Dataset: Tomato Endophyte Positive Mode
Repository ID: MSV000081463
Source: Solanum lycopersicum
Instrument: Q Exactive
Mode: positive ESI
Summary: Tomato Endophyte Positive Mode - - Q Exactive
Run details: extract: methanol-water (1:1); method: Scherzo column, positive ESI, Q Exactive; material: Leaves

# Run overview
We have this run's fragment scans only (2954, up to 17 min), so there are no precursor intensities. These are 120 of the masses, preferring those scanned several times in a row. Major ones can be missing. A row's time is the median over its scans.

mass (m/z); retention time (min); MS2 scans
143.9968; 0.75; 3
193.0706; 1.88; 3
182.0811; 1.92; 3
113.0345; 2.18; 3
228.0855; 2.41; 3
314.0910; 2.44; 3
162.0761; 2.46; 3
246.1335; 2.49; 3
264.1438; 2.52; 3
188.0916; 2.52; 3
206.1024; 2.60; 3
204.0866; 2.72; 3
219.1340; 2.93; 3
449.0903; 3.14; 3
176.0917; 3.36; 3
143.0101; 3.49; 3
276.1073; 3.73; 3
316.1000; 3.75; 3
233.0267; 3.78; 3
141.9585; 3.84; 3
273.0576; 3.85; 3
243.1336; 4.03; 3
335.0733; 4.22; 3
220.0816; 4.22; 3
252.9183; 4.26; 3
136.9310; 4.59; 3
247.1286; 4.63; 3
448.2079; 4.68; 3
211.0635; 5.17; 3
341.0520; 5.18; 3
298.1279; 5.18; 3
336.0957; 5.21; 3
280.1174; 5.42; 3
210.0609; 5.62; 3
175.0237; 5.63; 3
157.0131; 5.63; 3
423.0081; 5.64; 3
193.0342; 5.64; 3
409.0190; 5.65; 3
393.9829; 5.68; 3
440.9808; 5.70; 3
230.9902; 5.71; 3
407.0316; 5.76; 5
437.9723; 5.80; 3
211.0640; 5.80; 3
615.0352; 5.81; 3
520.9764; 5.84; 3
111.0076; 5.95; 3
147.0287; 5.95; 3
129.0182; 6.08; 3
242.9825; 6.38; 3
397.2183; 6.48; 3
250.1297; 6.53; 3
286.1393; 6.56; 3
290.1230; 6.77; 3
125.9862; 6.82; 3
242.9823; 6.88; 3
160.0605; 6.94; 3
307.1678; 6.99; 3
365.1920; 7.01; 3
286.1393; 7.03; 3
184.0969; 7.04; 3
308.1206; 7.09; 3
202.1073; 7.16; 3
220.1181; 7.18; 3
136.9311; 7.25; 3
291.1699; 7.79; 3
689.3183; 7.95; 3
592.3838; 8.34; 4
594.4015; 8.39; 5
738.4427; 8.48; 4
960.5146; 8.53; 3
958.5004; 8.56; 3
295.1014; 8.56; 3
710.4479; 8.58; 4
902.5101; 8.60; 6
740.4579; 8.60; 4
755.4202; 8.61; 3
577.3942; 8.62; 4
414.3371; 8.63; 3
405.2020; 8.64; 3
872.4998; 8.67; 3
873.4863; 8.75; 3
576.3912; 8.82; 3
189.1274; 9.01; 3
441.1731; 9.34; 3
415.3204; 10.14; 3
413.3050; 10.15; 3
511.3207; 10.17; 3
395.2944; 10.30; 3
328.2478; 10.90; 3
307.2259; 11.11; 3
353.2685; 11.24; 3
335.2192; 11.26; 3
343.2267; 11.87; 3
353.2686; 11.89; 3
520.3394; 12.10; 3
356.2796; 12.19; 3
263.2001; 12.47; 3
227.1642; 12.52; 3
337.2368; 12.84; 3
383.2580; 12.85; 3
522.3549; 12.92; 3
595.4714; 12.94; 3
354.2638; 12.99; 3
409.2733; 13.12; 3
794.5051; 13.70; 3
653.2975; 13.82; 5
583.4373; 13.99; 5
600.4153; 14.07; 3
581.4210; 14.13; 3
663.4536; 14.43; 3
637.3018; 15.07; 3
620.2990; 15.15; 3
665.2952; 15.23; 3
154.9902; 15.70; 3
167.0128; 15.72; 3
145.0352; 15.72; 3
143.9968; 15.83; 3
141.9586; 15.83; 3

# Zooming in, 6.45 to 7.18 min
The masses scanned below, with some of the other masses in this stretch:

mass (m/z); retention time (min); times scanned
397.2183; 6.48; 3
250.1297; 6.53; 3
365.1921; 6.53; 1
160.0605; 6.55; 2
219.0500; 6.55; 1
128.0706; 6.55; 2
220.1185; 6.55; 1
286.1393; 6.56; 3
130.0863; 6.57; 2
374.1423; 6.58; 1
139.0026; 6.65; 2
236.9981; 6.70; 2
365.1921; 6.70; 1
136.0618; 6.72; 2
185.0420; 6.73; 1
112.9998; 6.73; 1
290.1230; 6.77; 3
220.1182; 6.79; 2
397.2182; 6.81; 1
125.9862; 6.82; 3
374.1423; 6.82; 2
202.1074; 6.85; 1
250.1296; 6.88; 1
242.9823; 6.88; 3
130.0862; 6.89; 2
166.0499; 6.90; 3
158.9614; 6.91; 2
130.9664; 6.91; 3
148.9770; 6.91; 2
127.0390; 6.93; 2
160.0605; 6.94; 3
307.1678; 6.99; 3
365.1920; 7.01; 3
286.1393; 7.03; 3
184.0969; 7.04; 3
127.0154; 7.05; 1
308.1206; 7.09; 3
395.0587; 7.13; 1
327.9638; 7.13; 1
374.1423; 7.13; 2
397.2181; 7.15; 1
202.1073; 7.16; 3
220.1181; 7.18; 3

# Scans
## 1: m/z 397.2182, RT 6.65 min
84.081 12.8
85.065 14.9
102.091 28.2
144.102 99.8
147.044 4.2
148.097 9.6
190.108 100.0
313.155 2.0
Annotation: Fragments with one fitting formula: 148.097 C6H14NO3+, 144.102 C7H14NO2+, 102.091 C5H12NO+, 85.065 C5H9O+, 84.081 C5H10N+. Formula candidates: C16H33N2O9+ 0.49. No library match.

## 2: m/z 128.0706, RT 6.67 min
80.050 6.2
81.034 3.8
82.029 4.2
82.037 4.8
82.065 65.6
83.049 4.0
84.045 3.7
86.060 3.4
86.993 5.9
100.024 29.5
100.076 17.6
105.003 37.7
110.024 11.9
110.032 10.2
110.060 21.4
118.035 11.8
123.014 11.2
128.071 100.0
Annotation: Composition C6H10NO2+; not identified further.

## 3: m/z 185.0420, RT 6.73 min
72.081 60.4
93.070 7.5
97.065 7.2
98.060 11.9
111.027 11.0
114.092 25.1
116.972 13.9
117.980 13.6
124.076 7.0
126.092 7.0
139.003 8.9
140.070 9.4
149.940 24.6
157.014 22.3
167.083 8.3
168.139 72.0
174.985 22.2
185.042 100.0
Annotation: Ion formula probably C6H10NaO5+. This scan alone may not settle the call. Much of the strong signal is not assigned to this ion.

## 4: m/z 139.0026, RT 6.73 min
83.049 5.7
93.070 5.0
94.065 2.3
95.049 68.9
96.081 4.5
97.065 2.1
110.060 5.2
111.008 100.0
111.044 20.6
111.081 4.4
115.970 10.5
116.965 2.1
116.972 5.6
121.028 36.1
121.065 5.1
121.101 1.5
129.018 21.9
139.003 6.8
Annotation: Composition C6H3O4+; not identified further. Much of the strong signal is not assigned to this ion.

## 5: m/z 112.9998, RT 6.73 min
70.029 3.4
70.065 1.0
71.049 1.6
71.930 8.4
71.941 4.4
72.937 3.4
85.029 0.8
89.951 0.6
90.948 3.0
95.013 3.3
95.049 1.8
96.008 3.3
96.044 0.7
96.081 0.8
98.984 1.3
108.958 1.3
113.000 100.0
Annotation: No confident formula. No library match.

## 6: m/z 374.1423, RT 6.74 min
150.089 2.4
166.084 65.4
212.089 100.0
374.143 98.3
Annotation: Ion formula probably C14H25NNaO9+. This scan alone may not settle the call. (p = 0.84).
Peaks: 166.084 = C7H13NNaO2+; 212.089 = C8H15NNaO4+; 374.143 = precursor

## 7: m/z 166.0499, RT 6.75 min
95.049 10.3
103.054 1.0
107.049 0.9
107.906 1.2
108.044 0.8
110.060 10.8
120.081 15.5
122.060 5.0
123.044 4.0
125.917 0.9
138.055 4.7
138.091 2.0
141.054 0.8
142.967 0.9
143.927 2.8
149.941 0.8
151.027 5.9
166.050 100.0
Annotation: C8H8NO3+; most likely C8H7NO3 as [M+H]+. No structure assigned. (p = 0.87).
Possible structures for C8H7NO3 [M+H]+ (probability): Coixol, COc1ccc2nc(O)oc2c1, p=45%; 5-methoxy-3H-1,3-benzoxazol-2-one, COc1ccc2oc(=O)[nH]c2c1, p=11%; something else, p=44%
Peaks: 95.049 = C6H7O+; 107.049 = C7H7O+; 108.044 = C6H6NO+; 110.060 = C6H8NO+; 122.060 = C7H8NO+; 123.044 = C7H7O2+; 138.055 = C7H8NO2+; 151.027 = C7H5NO3+•; 166.050 = precursor

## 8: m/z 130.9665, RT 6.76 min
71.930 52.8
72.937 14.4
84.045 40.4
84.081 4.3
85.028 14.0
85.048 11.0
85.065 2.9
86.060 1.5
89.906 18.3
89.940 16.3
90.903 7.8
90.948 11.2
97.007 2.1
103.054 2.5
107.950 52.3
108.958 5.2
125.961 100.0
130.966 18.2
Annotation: Likely inorganic or metal-containing ion. (p = 0.80)

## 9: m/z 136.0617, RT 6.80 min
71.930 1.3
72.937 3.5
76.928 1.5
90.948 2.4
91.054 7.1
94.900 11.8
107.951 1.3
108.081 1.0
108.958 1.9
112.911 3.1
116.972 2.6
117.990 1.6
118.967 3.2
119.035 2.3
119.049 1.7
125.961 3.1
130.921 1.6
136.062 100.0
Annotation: Composition C5H6N5+; not identified further.

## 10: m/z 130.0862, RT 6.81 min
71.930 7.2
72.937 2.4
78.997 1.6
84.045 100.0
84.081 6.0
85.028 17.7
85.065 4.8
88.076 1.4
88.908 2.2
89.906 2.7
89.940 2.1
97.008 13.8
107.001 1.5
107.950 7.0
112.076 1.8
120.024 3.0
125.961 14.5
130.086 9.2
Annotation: C6H12NO2+; most likely C6H11NO2 as [M+H]+. No structure assigned. This scan alone may not settle the call. (p = 0.81).
Peaks: 84.045 = C4H6NO+; 84.081 = C5H10N+; 85.028 = C4H5O2+; 85.065 = C5H9O+; 130.086 = precursor

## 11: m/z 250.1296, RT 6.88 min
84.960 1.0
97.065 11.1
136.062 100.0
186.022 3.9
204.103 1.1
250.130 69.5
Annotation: Ion formula probably C11H16N5O2+. (p = 0.81).
Possible structures for C11H15N5O2 [M+H]+ (probability): Nc1ncnc2c1ncn2C1CC(CO)C1CO, p=13%; 4-(6-aminopurin-9-yl)-2-(hydroxymethyl)cyclopentan-1-ol, Nc1ncnc2c1ncn2C1CC(O)C(CO)C1, p=8%; 2-(6-aminopurin-9-yl)-5-(hydroxymethyl)cyclopentan-1-ol, Nc1ncnc2c1ncn2C1CCC(CO)C1O, p=8%; 4-(6-aminopurin-9-yl)cyclohexane-1,3-diol, Nc1ncnc2c1ncn2C1CCC(O)CC1O, p=3%; something else, p=68%
Peaks: 97.065 = C6H9O+; 136.062 = C5H6N5+; 250.130 = precursor

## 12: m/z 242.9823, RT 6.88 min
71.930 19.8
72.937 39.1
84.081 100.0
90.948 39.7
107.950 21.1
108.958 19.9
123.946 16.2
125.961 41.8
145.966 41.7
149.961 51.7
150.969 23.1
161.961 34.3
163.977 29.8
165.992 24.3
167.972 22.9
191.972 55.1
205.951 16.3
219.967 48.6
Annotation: Likely inorganic or metal-containing ion. (p = 0.80)

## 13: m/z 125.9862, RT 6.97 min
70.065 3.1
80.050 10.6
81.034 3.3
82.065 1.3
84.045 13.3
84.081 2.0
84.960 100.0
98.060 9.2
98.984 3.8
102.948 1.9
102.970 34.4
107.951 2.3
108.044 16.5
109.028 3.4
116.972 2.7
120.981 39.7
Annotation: Likely calcium adduct ion: CaC3H4NO2+. (p = 0.65)

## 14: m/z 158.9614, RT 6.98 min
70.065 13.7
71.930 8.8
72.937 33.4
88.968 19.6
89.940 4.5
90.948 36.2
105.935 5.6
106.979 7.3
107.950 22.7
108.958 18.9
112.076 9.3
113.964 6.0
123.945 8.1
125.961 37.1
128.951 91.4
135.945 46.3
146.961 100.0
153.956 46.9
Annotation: Likely salt cluster ion. (p = 0.80)

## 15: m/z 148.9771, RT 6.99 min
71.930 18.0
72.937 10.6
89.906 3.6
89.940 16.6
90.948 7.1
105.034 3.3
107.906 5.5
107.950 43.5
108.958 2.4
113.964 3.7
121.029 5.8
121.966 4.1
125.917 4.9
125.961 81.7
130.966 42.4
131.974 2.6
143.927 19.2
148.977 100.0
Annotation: Likely inorganic or metal-containing ion. (p = 0.80)

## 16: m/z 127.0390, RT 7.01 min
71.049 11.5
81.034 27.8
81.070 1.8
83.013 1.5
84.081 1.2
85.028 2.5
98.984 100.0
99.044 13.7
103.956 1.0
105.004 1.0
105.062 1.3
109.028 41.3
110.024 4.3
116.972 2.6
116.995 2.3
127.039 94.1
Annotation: Composition C6H7O3+; not identified further.

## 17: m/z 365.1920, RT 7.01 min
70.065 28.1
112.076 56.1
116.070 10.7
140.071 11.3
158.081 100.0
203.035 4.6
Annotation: Ion formula probably C15H29N2O8+. (p = 0.82). Class: Carboxylic acids and derivatives.
Peaks: 70.065 = C4H8N+; 112.076 = C6H10NO+; 116.070 = C5H10NO2+; 140.071 = C7H10NO2+; 158.081 = C7H12NO3+

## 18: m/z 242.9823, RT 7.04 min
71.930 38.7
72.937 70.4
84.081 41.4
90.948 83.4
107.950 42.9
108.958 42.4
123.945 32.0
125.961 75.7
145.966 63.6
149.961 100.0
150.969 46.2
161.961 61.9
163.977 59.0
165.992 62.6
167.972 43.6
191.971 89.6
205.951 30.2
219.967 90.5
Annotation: Likely inorganic or metal-containing ion. (p = 0.80)

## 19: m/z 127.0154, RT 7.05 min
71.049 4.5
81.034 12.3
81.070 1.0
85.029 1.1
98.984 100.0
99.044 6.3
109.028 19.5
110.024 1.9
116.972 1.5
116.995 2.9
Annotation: [M+H]+ of C2H7O4P, probably Ethyl dihydrogen phosphate, CCOP(=O)(O)O. (p = 0.79).
Possible structures for C2H7O4P [M+H]+ (probability): Ethyl dihydrogen phosphate, CCOP(=O)(O)O, p=79%; something else, p=21%
Peaks: 98.984 = H4O4P+

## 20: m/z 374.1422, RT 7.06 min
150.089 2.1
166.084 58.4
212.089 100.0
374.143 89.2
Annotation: Ion formula probably C14H25NNaO9+. This scan alone may not settle the call. (p = 0.76).
Peaks: 166.084 = C7H13NNaO2+; 212.089 = C8H15NNaO4+; 374.143 = precursor

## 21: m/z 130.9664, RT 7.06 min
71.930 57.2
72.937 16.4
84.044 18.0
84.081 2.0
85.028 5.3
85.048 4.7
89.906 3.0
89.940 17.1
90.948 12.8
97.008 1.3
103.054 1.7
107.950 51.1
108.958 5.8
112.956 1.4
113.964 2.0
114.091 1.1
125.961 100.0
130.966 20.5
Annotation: Likely inorganic or metal-containing ion. (p = 0.80)

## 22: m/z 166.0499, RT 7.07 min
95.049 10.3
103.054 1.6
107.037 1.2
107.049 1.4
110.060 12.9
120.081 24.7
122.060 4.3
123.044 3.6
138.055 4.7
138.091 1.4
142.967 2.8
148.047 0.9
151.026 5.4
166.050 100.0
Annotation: C8H8NO3+; most likely C8H7NO3 as [M+H]+. No structure assigned. (p = 0.87).
Possible structures for C8H7NO3 [M+H]+ (probability): Coixol, COc1ccc2nc(O)oc2c1, p=45%; 5-methoxy-3H-1,3-benzoxazol-2-one, COc1ccc2oc(=O)[nH]c2c1, p=11%; something else, p=44%
Peaks: 95.049 = C6H7O+; 107.049 = C7H7O+; 110.060 = C6H8NO+; 122.060 = C7H8NO+; 123.044 = C7H7O2+; 138.055 = C7H8NO2+; 151.026 = C7H5NO3+•; 166.050 = precursor

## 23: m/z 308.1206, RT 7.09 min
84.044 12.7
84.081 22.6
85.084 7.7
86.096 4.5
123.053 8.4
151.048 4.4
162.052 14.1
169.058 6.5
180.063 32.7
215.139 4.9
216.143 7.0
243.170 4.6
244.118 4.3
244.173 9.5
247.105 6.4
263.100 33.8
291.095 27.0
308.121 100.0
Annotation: Ion formula probably C12H19N3NaO5+. (p = 0.61).
Peaks: 84.044 = C4H6NO+; 84.081 = C5H10N+; 86.096 = C5H12N+; 123.053 = C4H8N2NaO+; 151.048 = C5H8N2NaO2+; 162.052 = C7H9NNaO2+; 169.058 = C5H10N2NaO3+; 180.063 = C7H11NNaO3+; 215.139 = C10H19N2O3+; 244.118 = C11H18NO5+; 247.105 = C11H16N2NaO3+; 263.100 = C11H16N2NaO4+; 291.095 = C12H16N2NaO5+; 308.121 = precursor

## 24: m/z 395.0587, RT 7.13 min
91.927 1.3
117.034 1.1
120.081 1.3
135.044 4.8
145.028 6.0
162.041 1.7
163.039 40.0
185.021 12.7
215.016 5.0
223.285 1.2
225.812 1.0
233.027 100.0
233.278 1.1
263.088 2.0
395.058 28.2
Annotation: Tentatively 2-O-caffeoylglucaric acid, O=C(C=Cc1ccc(O)c(O)c1)OC(C(=O)O)C(O)C(O)C(O)C(=O)O (C15H16O11, [M+Na]+). (p = 0.60).
Possible structures for C15H16O11 [M+Na]+ (probability): 2-O-caffeoylglucaric acid, O=C(C=Cc1ccc(O)c(O)c1)OC(C(=O)O)C(O)C(O)C(O)C(=O)O, p=60%; O=C(C=Cc1ccc(O)c(O)c1)OC(=O)C(O)C(O)C(O)C(O)C(=O)O, p=4%; something else, p=36%
Peaks: 135.044 = C8H7O2+; 145.028 = C9H5O2+; 163.039 = C9H7O3+; 185.021 = C9H6NaO3+; 215.016 = C6H8NaO7+; 233.027 = C6H10NaO8+; 395.058 = precursor

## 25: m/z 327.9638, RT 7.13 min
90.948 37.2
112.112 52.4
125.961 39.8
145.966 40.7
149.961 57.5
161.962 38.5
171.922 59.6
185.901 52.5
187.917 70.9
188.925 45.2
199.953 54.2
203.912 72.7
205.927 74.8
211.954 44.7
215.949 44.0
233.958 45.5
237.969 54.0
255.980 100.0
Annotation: Likely inorganic or metal-containing ion. (p = 0.80)

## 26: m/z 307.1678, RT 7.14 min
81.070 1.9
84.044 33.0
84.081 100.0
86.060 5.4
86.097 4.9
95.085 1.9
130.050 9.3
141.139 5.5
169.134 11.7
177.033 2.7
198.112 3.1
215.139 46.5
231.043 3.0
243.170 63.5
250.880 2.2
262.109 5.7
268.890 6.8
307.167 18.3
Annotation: Fragments with one fitting formula: 169.134 C9H17N2O+, 141.139 C8H17N2+, 130.050 C5H8NO3+, 86.060 C4H8NO+, 84.081 C5H10N+, 84.044 C4H6NO+. Formula candidates: C13H27N2O4S+ 0.27. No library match.

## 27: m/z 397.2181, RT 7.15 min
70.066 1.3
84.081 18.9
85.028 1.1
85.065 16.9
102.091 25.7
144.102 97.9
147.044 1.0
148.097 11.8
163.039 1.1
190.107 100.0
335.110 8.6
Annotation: Fragments with one fitting formula: 148.097 C6H14NO3+, 144.102 C7H14NO2+, 102.091 C5H12NO+, 85.065 C5H9O+, 84.081 C5H10N+. Formula candidates: C16H33N2O9+ 0.41. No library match.

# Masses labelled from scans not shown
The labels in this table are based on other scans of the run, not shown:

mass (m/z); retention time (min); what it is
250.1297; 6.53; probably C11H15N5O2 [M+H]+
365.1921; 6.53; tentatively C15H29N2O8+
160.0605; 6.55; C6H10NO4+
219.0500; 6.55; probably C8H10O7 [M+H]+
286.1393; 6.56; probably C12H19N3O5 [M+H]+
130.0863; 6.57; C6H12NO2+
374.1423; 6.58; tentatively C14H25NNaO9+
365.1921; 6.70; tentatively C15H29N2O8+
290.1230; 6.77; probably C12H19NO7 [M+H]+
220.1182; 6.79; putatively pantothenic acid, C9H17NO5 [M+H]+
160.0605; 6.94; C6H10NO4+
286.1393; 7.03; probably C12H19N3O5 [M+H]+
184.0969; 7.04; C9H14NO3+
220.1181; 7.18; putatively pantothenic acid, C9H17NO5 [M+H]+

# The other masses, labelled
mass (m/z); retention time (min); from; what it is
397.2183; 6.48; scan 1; not assigned
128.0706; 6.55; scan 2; probably C6H10NO2+
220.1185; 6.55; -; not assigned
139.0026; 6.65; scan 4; probably C6H3O4+ (the spectrum may be mixed)
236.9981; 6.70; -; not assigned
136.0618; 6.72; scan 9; probably C5H6N5+
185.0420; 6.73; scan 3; tentatively C6H10NaO5+ (the spectrum may be mixed)
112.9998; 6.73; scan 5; not assigned
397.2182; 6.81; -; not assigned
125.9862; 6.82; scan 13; probably a calcium adduct ion
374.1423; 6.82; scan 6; tentatively C14H25NNaO9+
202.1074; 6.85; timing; probably [M+H-H2O]+ of the molecule that gives 220.1182 (putatively pantothenic acid)
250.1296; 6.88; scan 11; tentatively C11H16N5O2+
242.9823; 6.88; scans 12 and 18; probably an inorganic or metal-containing ion
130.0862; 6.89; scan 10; probably C6H11NO2 [M+H]+
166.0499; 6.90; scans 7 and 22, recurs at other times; probably C8H7NO3 [M+H]+ (perhaps background, or a peak's tail)
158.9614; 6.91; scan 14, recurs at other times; probably a salt cluster ion (perhaps background, or a peak's tail)
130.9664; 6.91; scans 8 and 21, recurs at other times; probably an inorganic or metal-containing ion (perhaps background, or a peak's tail)
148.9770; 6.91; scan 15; probably an inorganic or metal-containing ion
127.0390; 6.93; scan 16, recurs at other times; probably C6H7O3+ (perhaps background, or a peak's tail)
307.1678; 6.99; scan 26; not assigned
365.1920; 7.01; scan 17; tentatively C15H29N2O8+
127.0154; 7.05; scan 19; likely Ethyl dihydrogen phosphate, C2H7O4P [M+H]+
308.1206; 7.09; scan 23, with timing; probably [M+Na]+ of the molecule that gives 286.1393 (C12H19N3O5)
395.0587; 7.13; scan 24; tentatively 2-O-caffeoylglucaric acid, C15H16O11 [M+Na]+
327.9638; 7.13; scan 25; probably an inorganic or metal-containing ion
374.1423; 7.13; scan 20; tentatively C14H25NNaO9+
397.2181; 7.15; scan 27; not assigned
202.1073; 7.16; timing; probably [M+H-H2O]+ of the molecule that gives 220.1181 (putatively pantothenic acid)

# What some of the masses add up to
- At 6.79 min, 2 masses probably come from one molecule, putatively pantothenic acid (C9H17NO5): 220.1182 [M+H]+ and 202.1074 [M+H-H2O]+.
- At 7.03 min, 2 masses probably come from one molecule, C12H19N3O5: 286.1393 [M+H]+ and 308.1206 [M+Na]+.
- At 7.18 min, 2 masses probably come from one molecule, putatively pantothenic acid (C9H17NO5): 220.1181 [M+H]+ and 202.1073 [M+H-H2O]+.